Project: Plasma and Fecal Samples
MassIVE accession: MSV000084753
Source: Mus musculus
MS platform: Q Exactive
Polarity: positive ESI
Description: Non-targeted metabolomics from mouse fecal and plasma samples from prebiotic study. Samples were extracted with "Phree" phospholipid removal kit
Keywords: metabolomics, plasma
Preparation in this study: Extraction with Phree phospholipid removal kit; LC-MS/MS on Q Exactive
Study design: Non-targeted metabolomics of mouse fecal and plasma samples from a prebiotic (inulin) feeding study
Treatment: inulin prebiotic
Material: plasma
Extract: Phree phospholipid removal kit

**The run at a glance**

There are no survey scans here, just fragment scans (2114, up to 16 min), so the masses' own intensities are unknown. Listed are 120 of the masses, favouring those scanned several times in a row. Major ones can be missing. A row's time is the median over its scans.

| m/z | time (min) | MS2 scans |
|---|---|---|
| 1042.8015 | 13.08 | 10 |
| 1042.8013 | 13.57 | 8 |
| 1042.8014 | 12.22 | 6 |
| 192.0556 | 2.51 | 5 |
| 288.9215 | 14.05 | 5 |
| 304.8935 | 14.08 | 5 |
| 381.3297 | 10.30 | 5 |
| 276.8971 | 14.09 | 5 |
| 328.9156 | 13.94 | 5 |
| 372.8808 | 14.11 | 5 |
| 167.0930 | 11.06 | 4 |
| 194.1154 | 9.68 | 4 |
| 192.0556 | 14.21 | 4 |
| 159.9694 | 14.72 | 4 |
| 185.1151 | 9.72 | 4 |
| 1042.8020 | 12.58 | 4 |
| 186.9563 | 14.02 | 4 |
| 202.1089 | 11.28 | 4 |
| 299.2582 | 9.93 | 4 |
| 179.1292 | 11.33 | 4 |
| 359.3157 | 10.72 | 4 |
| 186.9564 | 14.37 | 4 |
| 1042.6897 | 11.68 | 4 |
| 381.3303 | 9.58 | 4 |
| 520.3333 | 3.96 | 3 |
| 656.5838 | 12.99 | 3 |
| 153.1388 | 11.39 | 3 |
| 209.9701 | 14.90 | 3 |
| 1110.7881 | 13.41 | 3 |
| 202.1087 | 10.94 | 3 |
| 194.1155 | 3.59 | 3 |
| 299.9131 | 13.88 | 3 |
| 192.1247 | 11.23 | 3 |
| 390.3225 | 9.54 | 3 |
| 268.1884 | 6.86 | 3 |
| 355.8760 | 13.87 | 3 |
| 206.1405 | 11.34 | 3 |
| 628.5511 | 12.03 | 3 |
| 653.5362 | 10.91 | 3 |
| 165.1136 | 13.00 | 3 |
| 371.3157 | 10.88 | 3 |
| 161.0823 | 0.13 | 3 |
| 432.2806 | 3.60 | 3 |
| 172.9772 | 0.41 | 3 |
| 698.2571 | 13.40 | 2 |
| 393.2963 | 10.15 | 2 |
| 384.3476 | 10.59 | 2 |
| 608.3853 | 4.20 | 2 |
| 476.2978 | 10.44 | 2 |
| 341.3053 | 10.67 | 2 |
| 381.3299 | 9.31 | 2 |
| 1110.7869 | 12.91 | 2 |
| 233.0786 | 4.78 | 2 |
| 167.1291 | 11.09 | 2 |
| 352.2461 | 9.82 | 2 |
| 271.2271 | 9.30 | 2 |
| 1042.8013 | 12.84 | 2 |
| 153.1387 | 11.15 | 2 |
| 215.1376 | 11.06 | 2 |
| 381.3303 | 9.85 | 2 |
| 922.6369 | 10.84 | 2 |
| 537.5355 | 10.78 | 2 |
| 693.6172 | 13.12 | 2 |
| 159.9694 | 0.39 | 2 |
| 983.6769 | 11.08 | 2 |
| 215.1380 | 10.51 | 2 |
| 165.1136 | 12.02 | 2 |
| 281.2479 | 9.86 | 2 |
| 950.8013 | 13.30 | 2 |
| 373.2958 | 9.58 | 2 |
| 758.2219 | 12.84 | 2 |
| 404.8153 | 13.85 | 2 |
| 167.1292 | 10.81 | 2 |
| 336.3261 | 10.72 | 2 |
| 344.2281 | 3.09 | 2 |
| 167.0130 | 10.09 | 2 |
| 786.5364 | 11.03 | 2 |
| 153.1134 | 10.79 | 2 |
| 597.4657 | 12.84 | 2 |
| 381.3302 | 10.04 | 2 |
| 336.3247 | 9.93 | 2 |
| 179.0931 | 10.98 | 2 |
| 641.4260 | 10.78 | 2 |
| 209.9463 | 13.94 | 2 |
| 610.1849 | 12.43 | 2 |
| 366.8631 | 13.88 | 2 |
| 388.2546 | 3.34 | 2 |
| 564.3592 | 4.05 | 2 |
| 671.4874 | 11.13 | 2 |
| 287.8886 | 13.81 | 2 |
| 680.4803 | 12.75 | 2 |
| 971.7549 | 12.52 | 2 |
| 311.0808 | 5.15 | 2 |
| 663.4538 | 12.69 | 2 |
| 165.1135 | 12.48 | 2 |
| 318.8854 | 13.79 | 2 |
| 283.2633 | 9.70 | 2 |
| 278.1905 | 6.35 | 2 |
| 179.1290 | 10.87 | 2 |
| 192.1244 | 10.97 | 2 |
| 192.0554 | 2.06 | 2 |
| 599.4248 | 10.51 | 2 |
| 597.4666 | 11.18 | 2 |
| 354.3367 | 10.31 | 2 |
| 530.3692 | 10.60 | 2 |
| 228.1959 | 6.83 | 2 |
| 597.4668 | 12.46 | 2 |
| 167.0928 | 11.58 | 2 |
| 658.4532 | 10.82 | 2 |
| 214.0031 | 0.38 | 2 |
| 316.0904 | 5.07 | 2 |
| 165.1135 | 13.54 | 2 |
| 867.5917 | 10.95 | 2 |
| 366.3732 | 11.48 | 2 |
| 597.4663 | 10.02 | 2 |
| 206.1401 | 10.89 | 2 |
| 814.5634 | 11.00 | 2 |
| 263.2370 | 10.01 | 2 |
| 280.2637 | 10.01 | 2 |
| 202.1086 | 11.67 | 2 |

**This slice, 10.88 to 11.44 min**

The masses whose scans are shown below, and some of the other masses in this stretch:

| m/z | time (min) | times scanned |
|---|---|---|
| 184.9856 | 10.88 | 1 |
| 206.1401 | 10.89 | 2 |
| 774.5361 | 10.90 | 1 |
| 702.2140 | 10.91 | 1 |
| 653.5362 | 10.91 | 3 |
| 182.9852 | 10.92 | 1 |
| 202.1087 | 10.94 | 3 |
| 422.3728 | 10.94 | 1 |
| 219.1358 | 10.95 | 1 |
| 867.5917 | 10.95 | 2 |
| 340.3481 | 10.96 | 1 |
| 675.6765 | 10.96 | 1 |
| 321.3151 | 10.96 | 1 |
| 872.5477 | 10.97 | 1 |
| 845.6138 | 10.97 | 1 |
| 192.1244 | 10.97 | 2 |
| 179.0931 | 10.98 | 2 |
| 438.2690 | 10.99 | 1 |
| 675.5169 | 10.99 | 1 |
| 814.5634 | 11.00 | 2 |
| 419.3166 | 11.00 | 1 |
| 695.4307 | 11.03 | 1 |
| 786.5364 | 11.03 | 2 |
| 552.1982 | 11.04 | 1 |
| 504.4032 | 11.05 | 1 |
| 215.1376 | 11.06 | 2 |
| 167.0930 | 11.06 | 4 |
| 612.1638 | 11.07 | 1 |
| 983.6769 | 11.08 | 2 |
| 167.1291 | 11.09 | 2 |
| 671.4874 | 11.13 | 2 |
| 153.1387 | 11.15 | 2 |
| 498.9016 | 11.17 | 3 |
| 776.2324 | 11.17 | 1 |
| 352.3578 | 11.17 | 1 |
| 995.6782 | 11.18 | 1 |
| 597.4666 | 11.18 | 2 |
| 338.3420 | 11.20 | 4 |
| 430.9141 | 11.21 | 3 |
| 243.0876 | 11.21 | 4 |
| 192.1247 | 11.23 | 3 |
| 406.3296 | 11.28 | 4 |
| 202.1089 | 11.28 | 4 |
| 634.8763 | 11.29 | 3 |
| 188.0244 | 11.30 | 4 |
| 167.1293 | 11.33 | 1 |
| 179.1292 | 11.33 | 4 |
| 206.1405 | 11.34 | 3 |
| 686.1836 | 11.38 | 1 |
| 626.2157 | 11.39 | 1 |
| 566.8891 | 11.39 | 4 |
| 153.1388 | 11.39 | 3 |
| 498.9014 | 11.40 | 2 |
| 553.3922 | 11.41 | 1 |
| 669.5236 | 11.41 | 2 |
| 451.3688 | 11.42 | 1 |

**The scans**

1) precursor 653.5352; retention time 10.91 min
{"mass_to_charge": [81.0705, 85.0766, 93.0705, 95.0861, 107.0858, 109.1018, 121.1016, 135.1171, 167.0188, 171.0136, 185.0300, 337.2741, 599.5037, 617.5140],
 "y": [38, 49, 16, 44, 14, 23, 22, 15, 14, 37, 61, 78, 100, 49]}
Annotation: Tentative composition C39H73O7+.
Peaks: 81.0705: C6H9+; 93.0705: C7H9+; 95.0861: C7H11+; 107.0858: C8H11+; 109.1018: C8H13+; 121.1016: C9H13+; 135.1171: C10H15+; 167.0188: C4H7O7+; 337.2741: C21H37O3+; 599.5037: C39H67O4+ (3 H2O lost); 617.5140: C39H69O5+ (2 H2O lost)

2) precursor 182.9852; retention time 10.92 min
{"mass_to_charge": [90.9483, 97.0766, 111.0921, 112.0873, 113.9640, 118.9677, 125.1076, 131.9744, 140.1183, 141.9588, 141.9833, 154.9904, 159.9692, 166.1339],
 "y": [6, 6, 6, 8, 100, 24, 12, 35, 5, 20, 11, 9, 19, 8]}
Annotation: Formula: undetermined. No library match.

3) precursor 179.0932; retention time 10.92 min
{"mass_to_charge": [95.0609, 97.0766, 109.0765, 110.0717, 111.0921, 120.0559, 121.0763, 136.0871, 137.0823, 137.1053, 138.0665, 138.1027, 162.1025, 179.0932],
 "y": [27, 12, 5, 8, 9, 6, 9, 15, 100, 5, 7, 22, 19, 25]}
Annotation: Ion C8H11N4O+, likely [M+H]+ of C8H10N4O; structure open.
Peaks: 95.0609: C5H7N2+ (C3H4N2O lost); 97.0766: C5H9N2+ (C3H2N2O lost); 109.0765: C6H9N2+ (C2H2N2O lost); 110.0717: C5H8N3+ (C3H3NO lost); 111.0921: C6H11N2+ (C2N2O lost); 120.0559: C6H6N3+ (C2H5NO lost); 121.0763: C7H9N2+ (CH2N2O lost); 136.0871: C7H10N3+ (HNCO lost); 137.0823: C6H9N4+ (C2H2O lost); 138.0665: C6H8N3O+ (C2H3N lost); 179.0932: C8H11N4O+ precursor

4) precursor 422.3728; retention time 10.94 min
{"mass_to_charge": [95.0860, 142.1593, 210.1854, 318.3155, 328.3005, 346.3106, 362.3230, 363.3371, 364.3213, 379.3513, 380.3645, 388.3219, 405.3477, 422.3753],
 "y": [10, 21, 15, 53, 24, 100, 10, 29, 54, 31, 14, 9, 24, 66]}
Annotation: Neutral losses: NH3 to 405.3477. Formula: undetermined. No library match.

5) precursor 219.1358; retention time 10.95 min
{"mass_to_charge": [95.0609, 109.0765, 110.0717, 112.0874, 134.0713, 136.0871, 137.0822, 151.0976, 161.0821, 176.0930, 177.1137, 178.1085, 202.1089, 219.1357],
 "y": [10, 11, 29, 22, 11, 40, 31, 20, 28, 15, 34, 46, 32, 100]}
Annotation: Tentative composition C10H15N6+.
Peaks: 95.0609: C5H7N2+; 109.0765: C6H9N2+; 110.0717: C5H8N3+; 112.0874: C5H10N3+; 134.0713: C7H8N3+ (C3H7N3 lost); 136.0871: C7H10N3+ (C3H5N3 lost); 137.0822: C6H9N4+ (C4H6N2 lost); 151.0976: C7H11N4+ (C3H4N2 lost); 161.0821: C8H9N4+ (C2H6N2 lost); 176.0930: C8H10N5+ (C2H5N lost); 178.1085: C8H12N5+ (C2H3N lost); 202.1089: C10H12N5+ (NH3 lost); 219.1357: C10H15N6+ precursor

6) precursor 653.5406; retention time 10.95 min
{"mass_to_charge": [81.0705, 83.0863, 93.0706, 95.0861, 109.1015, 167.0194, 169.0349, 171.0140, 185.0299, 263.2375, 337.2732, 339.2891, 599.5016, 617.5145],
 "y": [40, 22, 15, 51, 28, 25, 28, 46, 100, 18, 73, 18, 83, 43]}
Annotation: Formula: undetermined. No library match.

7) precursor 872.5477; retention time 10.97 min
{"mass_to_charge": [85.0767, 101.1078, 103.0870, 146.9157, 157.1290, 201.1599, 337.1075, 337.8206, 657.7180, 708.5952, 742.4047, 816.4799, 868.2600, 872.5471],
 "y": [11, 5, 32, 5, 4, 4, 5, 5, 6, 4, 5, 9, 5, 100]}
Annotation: Formula: undetermined. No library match.

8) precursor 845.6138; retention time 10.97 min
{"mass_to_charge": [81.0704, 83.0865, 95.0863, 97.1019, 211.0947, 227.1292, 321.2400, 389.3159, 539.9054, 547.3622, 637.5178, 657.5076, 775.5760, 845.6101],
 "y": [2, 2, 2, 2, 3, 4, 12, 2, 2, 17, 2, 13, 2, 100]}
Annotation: Formula: undetermined. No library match.

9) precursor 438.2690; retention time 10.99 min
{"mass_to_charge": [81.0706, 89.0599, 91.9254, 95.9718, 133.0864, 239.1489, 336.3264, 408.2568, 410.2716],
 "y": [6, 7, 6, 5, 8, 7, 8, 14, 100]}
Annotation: Formula: undetermined. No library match.

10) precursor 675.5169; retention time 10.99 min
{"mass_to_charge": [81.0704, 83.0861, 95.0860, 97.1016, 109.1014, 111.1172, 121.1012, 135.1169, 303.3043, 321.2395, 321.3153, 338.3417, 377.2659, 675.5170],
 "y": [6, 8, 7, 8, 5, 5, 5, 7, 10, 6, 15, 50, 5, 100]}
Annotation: Tentative composition C39H72NaO7+. Another ion of the same compound would help confirm this.

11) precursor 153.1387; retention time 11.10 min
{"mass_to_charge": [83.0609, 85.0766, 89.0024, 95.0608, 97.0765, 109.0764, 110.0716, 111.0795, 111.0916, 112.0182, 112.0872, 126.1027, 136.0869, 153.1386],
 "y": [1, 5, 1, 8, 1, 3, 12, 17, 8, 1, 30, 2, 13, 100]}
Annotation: Tentative composition C9H17N2+. The call may need more than this one scan.

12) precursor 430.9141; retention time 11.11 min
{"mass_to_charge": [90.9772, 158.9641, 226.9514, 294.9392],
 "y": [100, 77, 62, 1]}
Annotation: Reads as salt cluster ion.

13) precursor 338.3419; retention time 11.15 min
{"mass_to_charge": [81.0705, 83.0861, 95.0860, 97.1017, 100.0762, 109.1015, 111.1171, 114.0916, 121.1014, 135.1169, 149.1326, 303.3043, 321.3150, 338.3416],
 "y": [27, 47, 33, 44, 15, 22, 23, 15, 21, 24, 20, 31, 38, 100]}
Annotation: Ion C22H44NO+, likely [M+H]+ of C22H43NO; structure open. Likely class: Fatty Acyls.
Peaks: 81.0705: C6H9+; 83.0861: C6H11+; 95.0860: C7H11+; 97.1017: C7H13+; 100.0762: C5H10NO+; 109.1015: C8H13+; 111.1171: C8H15+; 114.0916: C6H12NO+; 121.1014: C9H13+; 135.1169: C10H15+; 149.1326: C11H17+; 338.3416: C22H44NO+ precursor

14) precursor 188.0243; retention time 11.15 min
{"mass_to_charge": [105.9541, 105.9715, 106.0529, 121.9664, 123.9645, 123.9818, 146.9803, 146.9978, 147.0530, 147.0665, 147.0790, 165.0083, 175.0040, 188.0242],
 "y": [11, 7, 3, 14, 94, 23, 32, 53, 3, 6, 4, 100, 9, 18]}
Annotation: Likely iron adduct ion: FeC5H12N2O2+.

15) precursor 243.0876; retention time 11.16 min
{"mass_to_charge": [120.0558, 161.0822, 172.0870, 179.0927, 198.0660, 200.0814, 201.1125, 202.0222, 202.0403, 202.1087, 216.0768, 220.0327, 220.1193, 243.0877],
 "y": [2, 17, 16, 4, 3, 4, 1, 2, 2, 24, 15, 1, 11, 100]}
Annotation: Ion formula C12H11N4O2+; adduct and structure open. Likely class: Pteridines and derivatives.
Peaks: 120.0558: C6H6N3+; 161.0822: C8H9N4+ (C4H2O2 lost); 172.0870: C10H10N3+ (C2HNO2 lost); 198.0660: C11H8N3O+ (CH3NO lost); 200.0814: C11H10N3O+ (HNCO lost); 216.0768: C11H10N3O2+ (HCN lost); 243.0877: C12H11N4O2+ precursor

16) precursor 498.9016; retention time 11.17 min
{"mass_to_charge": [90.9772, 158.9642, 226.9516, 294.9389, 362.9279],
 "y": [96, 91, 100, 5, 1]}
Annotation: Reads as salt cluster ion.

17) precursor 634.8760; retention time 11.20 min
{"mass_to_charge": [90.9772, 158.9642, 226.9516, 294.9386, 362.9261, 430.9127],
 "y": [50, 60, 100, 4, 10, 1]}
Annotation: Reads as salt cluster ion.

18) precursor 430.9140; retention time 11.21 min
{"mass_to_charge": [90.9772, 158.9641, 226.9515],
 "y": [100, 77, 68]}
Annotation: Reads as salt cluster ion.

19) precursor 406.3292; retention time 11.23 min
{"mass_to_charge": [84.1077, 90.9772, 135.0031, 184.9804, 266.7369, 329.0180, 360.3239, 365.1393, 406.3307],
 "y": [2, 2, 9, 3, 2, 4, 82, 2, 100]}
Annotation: Tentative composition C23H45NNaO3+. This scan alone may not settle the call.
Peaks: 360.3239: C22H43NNaO+ (CH2O2 lost); 406.3307: C23H45NNaO3+ precursor

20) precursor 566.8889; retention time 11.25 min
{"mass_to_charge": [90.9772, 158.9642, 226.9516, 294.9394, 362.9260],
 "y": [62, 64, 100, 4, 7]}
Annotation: Reads as salt cluster ion.

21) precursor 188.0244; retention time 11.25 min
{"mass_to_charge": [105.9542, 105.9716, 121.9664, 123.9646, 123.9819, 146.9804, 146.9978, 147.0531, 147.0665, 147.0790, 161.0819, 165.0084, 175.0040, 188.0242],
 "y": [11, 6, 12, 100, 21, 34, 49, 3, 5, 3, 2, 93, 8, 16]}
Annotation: Likely iron adduct ion: FeC5H12N2O2+.

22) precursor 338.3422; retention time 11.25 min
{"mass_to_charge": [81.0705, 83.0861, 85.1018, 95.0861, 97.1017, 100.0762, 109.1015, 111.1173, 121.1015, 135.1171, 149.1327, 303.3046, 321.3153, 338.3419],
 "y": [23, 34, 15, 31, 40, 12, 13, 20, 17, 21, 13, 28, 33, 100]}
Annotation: Ion C22H44NO+, likely [M+H]+ of C22H43NO; structure open. Likely class: Fatty Acyls.
Peaks: 81.0705: C6H9+; 83.0861: C6H11+; 85.1018: C6H13+; 95.0861: C7H11+; 97.1017: C7H13+; 100.0762: C5H10NO+; 109.1015: C8H13+; 111.1173: C8H15+; 121.1015: C9H13+; 135.1171: C10H15+; 149.1327: C11H17+; 303.3046: C22H39+ (H2O + NH3 lost); 321.3153: C22H41O+ (NH3 lost); 338.3419: C22H44NO+ precursor

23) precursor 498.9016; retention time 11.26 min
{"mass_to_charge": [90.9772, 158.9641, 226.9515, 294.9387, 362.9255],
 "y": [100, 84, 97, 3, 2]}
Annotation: Reads as salt cluster ion.

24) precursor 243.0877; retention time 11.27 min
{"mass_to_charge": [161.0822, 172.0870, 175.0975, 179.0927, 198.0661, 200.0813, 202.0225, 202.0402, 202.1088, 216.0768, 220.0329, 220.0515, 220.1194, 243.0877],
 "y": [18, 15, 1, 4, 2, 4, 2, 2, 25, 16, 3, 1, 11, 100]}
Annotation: Ion formula C12H11N4O2+; adduct and structure open. Likely class: Pteridines and derivatives.
Peaks: 161.0822: C8H9N4+ (C4H2O2 lost); 172.0870: C10H10N3+ (C2HNO2 lost); 198.0661: C11H8N3O+ (CH3NO lost); 216.0768: C11H10N3O2+ (HCN lost); 243.0877: C12H11N4O2+ precursor

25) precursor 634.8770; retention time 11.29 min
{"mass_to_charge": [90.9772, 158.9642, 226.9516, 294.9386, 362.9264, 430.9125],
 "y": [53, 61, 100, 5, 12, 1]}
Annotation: Reads as salt cluster ion.

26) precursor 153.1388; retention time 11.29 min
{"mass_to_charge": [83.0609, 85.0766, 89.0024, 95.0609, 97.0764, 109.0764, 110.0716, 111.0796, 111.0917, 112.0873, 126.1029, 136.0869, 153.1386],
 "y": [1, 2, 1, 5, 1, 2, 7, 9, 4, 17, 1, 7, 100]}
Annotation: Tentative composition C9H17N2+. The call may need more than this one scan.

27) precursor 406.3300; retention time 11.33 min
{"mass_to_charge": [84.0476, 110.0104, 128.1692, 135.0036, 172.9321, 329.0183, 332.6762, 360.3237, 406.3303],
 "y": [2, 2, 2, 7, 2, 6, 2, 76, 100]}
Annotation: Tentative composition C23H45NNaO3+. This scan alone may not settle the call.
Structure candidates for C23H45NO3 [M+Na]+, most likely first: Serinolamide A, CCCCCCCCCCCCCC=CCCC(=O)N(C)C(CO)COC: 9%; 11-(dodecanoylamino)undecanoic acid, CCCCCCCCCCCC(=O)NCCCCCCCCCCC(=O)O: 3%; not listed: 88%
Peaks: 360.3237: C22H43NNaO+ (CH2O2 lost); 406.3303: C23H45NNaO3+ precursor

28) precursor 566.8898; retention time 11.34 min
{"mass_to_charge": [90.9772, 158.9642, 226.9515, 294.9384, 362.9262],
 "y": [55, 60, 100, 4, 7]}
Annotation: Reads as salt cluster ion.

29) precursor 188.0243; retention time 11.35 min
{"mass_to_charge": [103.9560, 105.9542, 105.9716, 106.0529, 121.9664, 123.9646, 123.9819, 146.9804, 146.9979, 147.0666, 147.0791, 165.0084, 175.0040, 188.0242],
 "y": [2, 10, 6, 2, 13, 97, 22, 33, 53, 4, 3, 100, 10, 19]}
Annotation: Likely iron adduct ion: FeC5H12N2O2+.

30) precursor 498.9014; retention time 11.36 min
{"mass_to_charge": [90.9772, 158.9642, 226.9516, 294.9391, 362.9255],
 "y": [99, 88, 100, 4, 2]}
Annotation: Reads as salt cluster ion.

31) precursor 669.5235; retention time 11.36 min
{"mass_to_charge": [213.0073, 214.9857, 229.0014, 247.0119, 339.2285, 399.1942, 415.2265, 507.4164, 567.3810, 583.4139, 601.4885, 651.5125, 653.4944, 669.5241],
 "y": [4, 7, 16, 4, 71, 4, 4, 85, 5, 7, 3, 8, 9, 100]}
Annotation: Ranked ion formulas (unconfirmed): C38H73N2O5S+, score 0.09. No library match.

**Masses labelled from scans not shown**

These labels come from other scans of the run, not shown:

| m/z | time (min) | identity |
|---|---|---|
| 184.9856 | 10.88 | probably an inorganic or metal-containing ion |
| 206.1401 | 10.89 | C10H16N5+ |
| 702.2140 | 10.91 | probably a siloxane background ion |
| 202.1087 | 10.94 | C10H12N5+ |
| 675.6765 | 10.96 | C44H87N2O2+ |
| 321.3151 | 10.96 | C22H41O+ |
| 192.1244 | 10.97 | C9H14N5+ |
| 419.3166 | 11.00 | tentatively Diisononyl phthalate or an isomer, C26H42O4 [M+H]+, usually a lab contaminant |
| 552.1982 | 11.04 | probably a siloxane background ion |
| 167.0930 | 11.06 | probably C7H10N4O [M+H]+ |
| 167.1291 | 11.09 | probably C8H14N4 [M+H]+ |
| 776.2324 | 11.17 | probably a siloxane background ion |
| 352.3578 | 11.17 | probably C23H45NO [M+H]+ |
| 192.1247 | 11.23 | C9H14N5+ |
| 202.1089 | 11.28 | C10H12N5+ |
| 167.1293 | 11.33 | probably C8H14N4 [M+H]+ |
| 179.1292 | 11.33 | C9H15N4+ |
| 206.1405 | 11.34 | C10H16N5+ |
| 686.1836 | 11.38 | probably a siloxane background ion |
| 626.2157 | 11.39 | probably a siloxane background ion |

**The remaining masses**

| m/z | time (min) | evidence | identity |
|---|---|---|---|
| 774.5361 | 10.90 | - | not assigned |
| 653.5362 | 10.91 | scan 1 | tentatively C39H73O7+ |
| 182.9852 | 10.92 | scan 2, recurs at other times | not assigned (perhaps background, or a peak's tail) |
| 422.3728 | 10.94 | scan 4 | not assigned |
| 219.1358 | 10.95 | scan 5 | tentatively C10H15N6+ |
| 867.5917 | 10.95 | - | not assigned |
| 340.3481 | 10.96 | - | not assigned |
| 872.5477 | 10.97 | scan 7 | not assigned |
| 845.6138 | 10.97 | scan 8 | not assigned |
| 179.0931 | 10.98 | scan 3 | probably C8H10N4O [M+H]+ |
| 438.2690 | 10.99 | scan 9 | not assigned |
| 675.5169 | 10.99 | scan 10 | tentatively C39H72NaO7+ |
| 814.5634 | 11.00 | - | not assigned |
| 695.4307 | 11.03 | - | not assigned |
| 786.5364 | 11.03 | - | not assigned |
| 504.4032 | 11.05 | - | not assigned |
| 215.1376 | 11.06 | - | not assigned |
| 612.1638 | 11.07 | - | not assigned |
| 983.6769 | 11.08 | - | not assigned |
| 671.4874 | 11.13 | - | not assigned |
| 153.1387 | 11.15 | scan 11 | tentatively C9H17N2+ |
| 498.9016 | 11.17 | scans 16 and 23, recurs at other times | probably a salt cluster ion (perhaps background, or a peak's tail) |
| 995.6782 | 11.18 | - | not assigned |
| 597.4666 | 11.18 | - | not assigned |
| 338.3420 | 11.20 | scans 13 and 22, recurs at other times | probably C22H43NO [M+H]+ (perhaps background, or a peak's tail) |
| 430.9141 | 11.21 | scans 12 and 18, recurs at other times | probably a salt cluster ion (perhaps background, or a peak's tail) |
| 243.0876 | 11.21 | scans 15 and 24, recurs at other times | C12H11N4O2+ (perhaps background, or a peak's tail) |
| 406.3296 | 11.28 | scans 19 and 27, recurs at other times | tentatively C23H45NNaO3+ (perhaps background, or a peak's tail) |
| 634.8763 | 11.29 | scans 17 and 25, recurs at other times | probably a salt cluster ion (perhaps background, or a peak's tail) |
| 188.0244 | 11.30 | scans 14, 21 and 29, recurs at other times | probably an iron adduct ion (perhaps background, or a peak's tail) |
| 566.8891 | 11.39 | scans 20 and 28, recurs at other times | probably a salt cluster ion (perhaps background, or a peak's tail) |
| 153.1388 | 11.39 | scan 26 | tentatively C9H17N2+ |
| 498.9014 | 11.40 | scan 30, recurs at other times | probably a salt cluster ion (perhaps background, or a peak's tail) |
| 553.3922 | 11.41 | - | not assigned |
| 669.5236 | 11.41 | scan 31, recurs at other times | not assigned (perhaps background, or a peak's tail) |
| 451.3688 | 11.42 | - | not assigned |